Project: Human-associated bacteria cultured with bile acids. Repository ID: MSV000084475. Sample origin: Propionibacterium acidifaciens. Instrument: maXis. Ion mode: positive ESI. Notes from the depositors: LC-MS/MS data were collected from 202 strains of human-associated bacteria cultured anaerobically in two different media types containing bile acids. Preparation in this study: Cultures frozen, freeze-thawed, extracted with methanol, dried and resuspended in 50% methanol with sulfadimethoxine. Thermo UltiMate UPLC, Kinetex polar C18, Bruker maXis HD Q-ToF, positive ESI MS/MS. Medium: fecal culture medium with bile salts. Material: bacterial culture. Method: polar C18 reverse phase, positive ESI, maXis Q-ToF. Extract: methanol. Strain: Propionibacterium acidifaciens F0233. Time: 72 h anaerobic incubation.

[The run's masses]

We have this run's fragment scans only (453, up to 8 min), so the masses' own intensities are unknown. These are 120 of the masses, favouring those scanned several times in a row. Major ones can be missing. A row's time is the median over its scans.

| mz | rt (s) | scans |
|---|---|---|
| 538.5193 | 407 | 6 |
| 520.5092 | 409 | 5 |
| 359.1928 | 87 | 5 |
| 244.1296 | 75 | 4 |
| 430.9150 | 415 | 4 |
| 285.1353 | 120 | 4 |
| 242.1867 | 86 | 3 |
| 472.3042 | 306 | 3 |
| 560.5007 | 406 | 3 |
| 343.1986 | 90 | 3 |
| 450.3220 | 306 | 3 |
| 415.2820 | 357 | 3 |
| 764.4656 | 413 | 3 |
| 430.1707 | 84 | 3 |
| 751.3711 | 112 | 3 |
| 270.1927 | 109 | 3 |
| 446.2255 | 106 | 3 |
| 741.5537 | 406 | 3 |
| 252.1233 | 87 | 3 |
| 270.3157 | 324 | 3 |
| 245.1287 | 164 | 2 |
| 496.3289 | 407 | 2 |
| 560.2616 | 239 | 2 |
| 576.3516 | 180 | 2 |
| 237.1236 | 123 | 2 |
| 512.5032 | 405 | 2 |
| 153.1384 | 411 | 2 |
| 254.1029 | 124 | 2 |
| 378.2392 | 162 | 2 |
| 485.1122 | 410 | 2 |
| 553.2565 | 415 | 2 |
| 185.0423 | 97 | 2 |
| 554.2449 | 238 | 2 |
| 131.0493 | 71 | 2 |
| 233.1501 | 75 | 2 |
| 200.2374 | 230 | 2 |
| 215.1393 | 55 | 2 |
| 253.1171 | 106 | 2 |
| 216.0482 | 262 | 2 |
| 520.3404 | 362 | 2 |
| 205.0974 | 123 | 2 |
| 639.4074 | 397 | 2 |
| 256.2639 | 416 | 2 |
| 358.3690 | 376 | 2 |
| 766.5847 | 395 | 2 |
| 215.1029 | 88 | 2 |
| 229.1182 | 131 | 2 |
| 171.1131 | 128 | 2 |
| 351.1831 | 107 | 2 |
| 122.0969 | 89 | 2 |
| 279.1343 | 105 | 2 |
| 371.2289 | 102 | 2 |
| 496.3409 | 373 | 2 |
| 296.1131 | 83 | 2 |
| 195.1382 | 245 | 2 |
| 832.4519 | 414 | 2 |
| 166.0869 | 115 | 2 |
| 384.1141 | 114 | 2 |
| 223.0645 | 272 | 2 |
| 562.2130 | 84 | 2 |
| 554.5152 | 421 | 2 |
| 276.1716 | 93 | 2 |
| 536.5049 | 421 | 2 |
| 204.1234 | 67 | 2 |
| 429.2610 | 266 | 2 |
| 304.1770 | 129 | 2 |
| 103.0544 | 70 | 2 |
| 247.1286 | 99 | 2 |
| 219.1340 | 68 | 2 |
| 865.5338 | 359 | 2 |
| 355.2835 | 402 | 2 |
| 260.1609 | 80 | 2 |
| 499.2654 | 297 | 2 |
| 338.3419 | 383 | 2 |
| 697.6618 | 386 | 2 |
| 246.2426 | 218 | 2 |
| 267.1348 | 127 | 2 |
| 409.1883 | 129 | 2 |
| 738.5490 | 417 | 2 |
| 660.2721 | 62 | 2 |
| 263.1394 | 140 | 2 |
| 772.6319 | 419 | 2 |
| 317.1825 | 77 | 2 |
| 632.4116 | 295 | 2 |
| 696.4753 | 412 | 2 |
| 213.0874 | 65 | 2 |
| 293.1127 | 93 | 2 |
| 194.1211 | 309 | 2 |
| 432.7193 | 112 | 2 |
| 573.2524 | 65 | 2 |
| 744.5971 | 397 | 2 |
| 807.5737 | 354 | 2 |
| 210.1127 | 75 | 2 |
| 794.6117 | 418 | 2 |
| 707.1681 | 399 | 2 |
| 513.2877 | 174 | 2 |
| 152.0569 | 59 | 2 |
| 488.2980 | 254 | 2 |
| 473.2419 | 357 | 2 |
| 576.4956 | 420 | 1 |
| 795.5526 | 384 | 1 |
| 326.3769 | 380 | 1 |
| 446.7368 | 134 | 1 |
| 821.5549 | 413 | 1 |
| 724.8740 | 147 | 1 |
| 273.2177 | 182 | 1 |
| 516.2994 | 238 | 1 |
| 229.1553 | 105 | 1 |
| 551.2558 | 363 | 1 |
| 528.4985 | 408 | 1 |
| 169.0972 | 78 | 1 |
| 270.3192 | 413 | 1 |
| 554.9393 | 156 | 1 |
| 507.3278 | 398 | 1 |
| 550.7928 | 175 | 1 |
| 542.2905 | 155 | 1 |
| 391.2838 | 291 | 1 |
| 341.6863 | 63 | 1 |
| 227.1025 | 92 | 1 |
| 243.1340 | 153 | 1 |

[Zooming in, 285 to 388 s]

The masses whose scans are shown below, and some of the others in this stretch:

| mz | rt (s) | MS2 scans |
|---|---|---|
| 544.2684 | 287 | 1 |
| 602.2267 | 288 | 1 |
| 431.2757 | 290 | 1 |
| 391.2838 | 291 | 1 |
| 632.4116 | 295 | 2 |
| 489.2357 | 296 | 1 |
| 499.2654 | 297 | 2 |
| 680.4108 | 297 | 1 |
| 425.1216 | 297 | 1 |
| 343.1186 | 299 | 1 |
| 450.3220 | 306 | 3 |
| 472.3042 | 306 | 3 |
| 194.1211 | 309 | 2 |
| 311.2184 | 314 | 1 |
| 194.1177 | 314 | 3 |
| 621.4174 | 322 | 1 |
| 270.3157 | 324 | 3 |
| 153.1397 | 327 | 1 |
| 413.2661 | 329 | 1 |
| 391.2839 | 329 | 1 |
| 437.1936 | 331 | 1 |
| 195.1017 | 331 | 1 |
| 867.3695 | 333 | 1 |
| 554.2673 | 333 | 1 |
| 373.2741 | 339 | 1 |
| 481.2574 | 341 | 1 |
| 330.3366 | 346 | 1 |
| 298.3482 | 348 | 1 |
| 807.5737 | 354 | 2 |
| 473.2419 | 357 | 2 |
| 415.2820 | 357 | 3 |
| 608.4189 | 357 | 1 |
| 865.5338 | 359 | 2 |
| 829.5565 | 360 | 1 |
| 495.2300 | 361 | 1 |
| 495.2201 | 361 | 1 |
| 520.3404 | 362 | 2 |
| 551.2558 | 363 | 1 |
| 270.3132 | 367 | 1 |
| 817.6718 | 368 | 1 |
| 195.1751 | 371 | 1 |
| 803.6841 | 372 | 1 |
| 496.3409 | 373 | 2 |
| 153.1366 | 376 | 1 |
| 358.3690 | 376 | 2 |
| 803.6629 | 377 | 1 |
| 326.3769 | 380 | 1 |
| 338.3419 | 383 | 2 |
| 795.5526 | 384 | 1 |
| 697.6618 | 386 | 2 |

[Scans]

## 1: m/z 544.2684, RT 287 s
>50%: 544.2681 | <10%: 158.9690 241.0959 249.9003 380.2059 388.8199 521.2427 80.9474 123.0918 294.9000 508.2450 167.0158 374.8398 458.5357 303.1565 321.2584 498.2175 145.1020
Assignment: Tentative composition C31H39NNaO6+. A better scan would help confirm this.

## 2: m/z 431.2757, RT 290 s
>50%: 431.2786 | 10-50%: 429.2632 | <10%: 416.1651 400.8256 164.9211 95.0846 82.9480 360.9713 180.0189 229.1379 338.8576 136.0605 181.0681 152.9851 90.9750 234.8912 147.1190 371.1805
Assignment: The ion is C24H40NaO5+. A better scan would help confirm this.

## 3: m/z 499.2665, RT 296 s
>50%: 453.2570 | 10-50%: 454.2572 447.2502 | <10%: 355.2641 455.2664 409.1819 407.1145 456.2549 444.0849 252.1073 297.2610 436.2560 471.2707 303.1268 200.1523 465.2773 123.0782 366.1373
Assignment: Tentative composition C27H40NaO7+. A better scan would help confirm this.

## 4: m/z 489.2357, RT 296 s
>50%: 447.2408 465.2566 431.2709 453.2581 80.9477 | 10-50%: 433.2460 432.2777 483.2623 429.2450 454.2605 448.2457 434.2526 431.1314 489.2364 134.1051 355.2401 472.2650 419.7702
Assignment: Losses from the precursor: HCl to 453.2581.

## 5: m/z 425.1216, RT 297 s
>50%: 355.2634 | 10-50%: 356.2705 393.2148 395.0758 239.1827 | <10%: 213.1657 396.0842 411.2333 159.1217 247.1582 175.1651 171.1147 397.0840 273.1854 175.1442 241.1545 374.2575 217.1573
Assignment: Tentative composition C21H22NaO8+. A better scan would help confirm this. Much of the strong signal is not assigned to this ion.

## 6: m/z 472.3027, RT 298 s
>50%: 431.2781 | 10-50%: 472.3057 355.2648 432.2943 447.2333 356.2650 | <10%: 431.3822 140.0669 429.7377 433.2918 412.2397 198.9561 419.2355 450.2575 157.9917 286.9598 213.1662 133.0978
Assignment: Likely glycodeoxycholic acid, CC(CCC(=O)NCC(=O)O)C1CCC2C3CCC4CC(O)CCC4(C)C3CC(O)C12C or a close isomer (C26H43NO5, [M+Na]+). A better scan would help confirm this. (p = 0.80).
Possible structures for C26H43NO5 [M+Na]+ (probability): glycodeoxycholic acid, CC(CCC(=O)NCC(=O)O)C1CCC2C3CCC4CC(O)CCC4(C)C3CC(O)C12C 28% | Glycohyodeoxycholic acid, CC(CCC(=O)NCC(=O)O)C1CCC2C3CC(O)C4CC(O)CCC4(C)C3CCC12C 4% | CC(CCC(=O)O)C1CCC2C3CCC4CC(OC(=O)CN)CCC4(C)C3CC(O)C12C 4% | something else 64%
Peak assignments: 355.2648: C24H35O2+ | 433.2918: C24H42NaO5+ (loss of C2HN) | 472.3057: precursor

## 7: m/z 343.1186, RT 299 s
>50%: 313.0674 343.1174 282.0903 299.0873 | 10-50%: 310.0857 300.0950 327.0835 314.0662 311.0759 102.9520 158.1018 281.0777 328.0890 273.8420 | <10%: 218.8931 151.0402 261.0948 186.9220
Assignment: C19H19O6+; most likely C19H18O6 as [M+H]+. No structure assigned. Much of the strong signal is not assigned to this ion.

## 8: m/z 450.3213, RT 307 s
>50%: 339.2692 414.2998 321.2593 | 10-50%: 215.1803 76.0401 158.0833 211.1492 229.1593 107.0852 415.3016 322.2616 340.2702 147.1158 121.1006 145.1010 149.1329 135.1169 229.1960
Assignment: Elutes with scan 6, and together they fit one molecule, C26H43NO5, as [M+Na]+ there and [M+H]+ here. Going by this scan only: Likely Glycoursodeoxycholic acid, CC(CCC(=O)NCC(=O)O)C1CCC2C3C(O)CC4CC(O)CCC4(C)C3CCC12C (C26H43NO5, [M+H]+). (p = 0.80). Likely class: Steroids and steroid derivatives.
Possible structures for C26H43NO5 [M+H]+ (probability): Glycoursodeoxycholic acid, CC(CCC(=O)NCC(=O)O)C1CCC2C3C(O)CC4CC(O)CCC4(C)C3CCC12C 80% | glycodeoxycholic acid, CC(CCC(=O)NCC(=O)O)C1CCC2C3CCC4CC(O)CCC4(C)C3CC(O)C12C 3% | something else 17%
Peak assignments: 76.0401: C2H6NO2+ | 107.0852: C8H11+ | 121.1006: C9H13+ | 135.1169: C10H15+ | 145.1010: C11H13+ | 149.1329: C11H17+ | 211.1492: C16H19+ | 215.1803: C16H23+ | 229.1593: C16H21O+ | 229.1960: C17H25+ | 321.2593: C24H33+ | 339.2692: C24H35O+ | 414.2998: C26H40NO3+ (loss of 2 H2O)

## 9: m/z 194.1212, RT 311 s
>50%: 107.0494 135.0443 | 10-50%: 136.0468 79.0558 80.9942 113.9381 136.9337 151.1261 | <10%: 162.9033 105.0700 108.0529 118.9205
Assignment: No annotation.

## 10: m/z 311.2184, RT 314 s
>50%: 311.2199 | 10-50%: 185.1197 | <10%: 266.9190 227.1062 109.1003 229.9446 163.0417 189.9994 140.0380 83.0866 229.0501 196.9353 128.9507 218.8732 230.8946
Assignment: Tentative composition C16H32NaO4+. This ion alone may not settle the call.

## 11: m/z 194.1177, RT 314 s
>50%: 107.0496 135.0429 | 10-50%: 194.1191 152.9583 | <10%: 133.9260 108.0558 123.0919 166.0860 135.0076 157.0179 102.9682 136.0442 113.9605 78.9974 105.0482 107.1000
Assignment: The ion is C11H16NO2+. A better scan would help confirm this.

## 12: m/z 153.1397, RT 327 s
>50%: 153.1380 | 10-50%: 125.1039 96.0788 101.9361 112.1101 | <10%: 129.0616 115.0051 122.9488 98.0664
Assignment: The ion is C9H17N2+. A better scan would help confirm this.

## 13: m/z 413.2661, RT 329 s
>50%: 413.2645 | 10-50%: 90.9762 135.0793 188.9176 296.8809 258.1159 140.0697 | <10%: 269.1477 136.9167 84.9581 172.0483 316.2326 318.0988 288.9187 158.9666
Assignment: Tentative composition C24H38NaO4+. A better scan would help confirm this.

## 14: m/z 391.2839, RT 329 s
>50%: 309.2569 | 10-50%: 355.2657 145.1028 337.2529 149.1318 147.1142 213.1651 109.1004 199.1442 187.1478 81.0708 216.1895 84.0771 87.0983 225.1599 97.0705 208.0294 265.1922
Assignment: The ion is C24H39O4+.

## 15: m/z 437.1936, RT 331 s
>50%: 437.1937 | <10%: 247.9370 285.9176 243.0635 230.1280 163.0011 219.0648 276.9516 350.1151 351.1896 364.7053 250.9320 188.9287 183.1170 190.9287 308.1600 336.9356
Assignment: Tentative composition C24H30NaO6+. A better scan would help confirm this.

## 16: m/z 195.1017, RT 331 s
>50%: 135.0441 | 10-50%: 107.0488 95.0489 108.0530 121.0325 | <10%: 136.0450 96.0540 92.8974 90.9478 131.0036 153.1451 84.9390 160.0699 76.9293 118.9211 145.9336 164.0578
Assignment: C11H15O3+; most likely C11H14O3 as [M+H]+. No structure assigned. A better scan would help confirm this. (p = 0.86).
Peak assignments: 95.0489: C6H7O+ (loss of C5H8O2) | 107.0488: C7H7O+ (loss of C4H8O2) | 135.0441: C8H7O2+ (loss of C3H8O)

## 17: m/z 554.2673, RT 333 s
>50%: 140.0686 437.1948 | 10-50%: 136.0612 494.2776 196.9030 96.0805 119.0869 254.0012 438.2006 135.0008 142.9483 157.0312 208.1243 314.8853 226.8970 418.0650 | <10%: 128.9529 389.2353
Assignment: By mass alone: 96.0805 C6H10N+.

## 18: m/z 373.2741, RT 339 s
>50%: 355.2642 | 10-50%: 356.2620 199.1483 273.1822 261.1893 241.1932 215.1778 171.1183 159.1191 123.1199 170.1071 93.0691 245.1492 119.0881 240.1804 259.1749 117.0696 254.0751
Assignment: The ion is C24H37O3+. Much of the strong signal is not assigned to this ion.

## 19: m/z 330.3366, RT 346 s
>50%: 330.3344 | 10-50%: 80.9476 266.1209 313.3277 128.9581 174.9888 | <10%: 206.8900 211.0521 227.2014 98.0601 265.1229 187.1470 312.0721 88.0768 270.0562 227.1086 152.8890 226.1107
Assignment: The ion is C20H44NO2+. A better scan would help confirm this.

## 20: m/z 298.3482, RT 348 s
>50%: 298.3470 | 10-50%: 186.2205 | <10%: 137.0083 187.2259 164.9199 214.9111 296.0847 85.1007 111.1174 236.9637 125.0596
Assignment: The ion is C20H44N+. A better scan would help confirm this. (p = 0.94).
Peak assignments: 85.1007: C6H13+ | 111.1174: C8H15+ | 186.2205: C12H28N+ (loss of C8H16) | 298.3470: precursor

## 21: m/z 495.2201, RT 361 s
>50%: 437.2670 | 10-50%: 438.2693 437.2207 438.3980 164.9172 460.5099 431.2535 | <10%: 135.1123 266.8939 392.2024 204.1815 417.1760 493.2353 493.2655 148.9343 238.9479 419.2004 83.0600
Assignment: By mass alone: 135.1123 C5H15N2O2+, 83.0600 C4H7N2+.

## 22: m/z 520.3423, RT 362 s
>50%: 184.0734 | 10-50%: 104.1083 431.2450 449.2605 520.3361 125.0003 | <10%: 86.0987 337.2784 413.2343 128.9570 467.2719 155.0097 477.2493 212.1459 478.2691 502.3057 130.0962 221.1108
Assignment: lysophosphatidylcholine; LPC 18:2; C26H50NO7P; [M+H]+.
Peak assignments: 125.0003: C2H6O4P+ | 155.0097: C3H8O5P+ | 184.0734: C5H15NO4P+ | 431.2450: C21H38NO6P+• | 520.3361: precursor

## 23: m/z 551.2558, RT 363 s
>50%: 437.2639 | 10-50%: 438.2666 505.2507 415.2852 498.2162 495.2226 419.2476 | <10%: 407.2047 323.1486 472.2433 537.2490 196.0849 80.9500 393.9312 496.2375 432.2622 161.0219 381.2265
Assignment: Losses from the precursor: CH2O2 to 505.2507.

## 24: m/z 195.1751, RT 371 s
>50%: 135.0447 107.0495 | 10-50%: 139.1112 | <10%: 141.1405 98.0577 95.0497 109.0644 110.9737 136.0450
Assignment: C13H23O+; most likely C13H22O as [M+H]+. No structure assigned. Much of the strong signal is not assigned to this ion.

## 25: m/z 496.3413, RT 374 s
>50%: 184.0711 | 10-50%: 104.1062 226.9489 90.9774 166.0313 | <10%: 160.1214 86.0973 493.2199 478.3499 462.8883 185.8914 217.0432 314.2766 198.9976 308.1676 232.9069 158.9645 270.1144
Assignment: The ion is C24H51NO7P+.

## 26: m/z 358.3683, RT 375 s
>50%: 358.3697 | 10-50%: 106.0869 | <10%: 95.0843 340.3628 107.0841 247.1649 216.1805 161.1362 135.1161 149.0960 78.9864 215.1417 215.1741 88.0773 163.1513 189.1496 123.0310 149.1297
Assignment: Tentative composition C22H48NO2+.

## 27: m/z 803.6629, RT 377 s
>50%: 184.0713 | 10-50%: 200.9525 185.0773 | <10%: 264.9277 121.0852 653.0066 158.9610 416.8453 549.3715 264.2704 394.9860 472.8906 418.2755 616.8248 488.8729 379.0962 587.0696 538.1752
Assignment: Tentative composition C45H92N2O7P+.

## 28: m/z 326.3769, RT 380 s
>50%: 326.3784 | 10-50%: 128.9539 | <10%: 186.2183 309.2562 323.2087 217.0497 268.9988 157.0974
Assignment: The ion is C22H48N+. A better scan would help confirm this.

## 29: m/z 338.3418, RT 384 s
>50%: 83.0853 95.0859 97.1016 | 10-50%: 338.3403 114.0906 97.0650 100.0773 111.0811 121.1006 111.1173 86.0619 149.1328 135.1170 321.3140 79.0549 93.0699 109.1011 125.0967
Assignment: Tentative: FA 22:1 amide (C22H43NO, [M+H]+). The chain is known only by its carbons and double bonds. (fatty acid amide).
Peak assignments: 83.0853: C6H11+ | 93.0699: C7H9+ | 95.0859: C7H11+ | 97.0650: C6H9O+ | 97.1016: C7H13+ | 109.1011: C8H13+ | 111.0811: C7H11O+ | 111.1173: C8H15+ | 114.0906: C6H12NO+ | 121.1006: C9H13+ | 125.0967: C8H13O+ | 135.1170: C10H15+ | 149.1328: C11H17+ | 321.3140: C22H41O+ (loss of NH3) | 338.3403: precursor

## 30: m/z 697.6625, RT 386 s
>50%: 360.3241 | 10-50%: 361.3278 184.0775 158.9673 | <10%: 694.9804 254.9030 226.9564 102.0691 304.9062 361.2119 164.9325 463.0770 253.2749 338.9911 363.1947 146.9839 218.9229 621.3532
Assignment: Elutes with scan 29, and the two masses fit one molecule, C22H43NO, as [M+H]+ there and [2M+Na]+ here. That would make the ion C44H86N2NaO2+.

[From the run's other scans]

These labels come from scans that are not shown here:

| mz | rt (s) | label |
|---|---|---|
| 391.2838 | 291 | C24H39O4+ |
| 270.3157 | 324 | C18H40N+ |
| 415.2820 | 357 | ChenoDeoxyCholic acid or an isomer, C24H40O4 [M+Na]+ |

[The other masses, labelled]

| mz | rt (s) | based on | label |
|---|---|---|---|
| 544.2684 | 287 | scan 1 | tentatively C31H39NNaO6+ |
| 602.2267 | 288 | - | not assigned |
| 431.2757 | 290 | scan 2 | probably C24H40NaO5+ |
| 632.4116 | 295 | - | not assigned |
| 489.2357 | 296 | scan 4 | not assigned |
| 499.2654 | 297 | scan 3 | tentatively C27H40NaO7+ |
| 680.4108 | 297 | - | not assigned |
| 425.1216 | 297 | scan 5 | tentatively C21H22NaO8+ (the spectrum may be mixed) |
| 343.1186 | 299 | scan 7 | probably C19H18O6 [M+H]+ (the spectrum may be mixed) |
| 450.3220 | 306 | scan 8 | likely Glycoursodeoxycholic acid, C26H43NO5 [M+H]+ |
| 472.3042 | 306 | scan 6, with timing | likely glycodeoxycholic acid or an isomer, C26H43NO5 [M+Na]+, though it may just be [M+Na]+ of the molecule that gives 450.3220 (likely Glycoursodeoxycholic acid) |
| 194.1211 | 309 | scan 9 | not assigned |
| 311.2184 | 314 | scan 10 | tentatively C16H32NaO4+ |
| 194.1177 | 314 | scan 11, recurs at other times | probably C11H16NO2+ (perhaps background, or a peak's tail) |
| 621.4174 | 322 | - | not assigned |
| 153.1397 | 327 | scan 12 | probably C9H17N2+ |
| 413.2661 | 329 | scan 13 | tentatively C24H38NaO4+ |
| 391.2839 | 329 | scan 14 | probably C24H39O4+ |
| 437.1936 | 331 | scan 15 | tentatively C24H30NaO6+ |
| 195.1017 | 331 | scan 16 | probably C11H14O3 [M+H]+ |
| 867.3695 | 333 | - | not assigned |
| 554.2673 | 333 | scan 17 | not assigned |
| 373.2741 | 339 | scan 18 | probably C24H37O3+ (the spectrum may be mixed) |
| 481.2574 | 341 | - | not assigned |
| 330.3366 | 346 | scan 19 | probably C20H44NO2+ |
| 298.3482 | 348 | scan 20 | probably C20H44N+ |
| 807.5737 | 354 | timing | probably [2M+Na]+ of the molecule that gives 415.2820 (ChenoDeoxyCholic acid or an isomer) |
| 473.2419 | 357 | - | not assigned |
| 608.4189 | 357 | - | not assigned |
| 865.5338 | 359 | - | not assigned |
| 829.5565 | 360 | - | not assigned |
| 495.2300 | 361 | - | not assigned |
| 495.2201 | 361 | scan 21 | not assigned |
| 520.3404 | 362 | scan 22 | LPC 18:2, C26H50NO7P [M+H]+ |
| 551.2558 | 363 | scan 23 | not assigned |
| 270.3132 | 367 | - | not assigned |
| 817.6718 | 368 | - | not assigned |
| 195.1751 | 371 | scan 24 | probably C13H22O [M+H]+ (the spectrum may be mixed) |
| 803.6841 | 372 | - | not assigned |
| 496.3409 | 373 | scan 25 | probably C24H51NO7P+ |
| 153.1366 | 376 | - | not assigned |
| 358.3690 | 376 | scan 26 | tentatively C22H48NO2+ |
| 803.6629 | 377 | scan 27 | tentatively C45H92N2O7P+ |
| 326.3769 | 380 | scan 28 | probably C22H48N+ |
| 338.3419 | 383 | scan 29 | tentatively FA 22:1 amide or an isomer, C22H43NO [M+H]+, usually a lab contaminant |
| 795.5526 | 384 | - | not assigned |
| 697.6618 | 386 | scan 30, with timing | probably [2M+Na]+ of the molecule that gives 338.3419 (tentatively FA 22:1 amide or an isomer), usually a lab contaminant |

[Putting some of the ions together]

- At 357 s, 2 masses probably come from one molecule, ChenoDeoxyCholic acid or an isomer (C24H40O4): 415.2820 [M+Na]+ and 807.5737 [2M+Na]+.
- At 383 s, 2 masses probably come from one molecule, tentatively FA 22:1 amide or an isomer (C22H43NO), usually a lab contaminant: 338.3419 [M+H]+ and 697.6618 [2M+Na]+.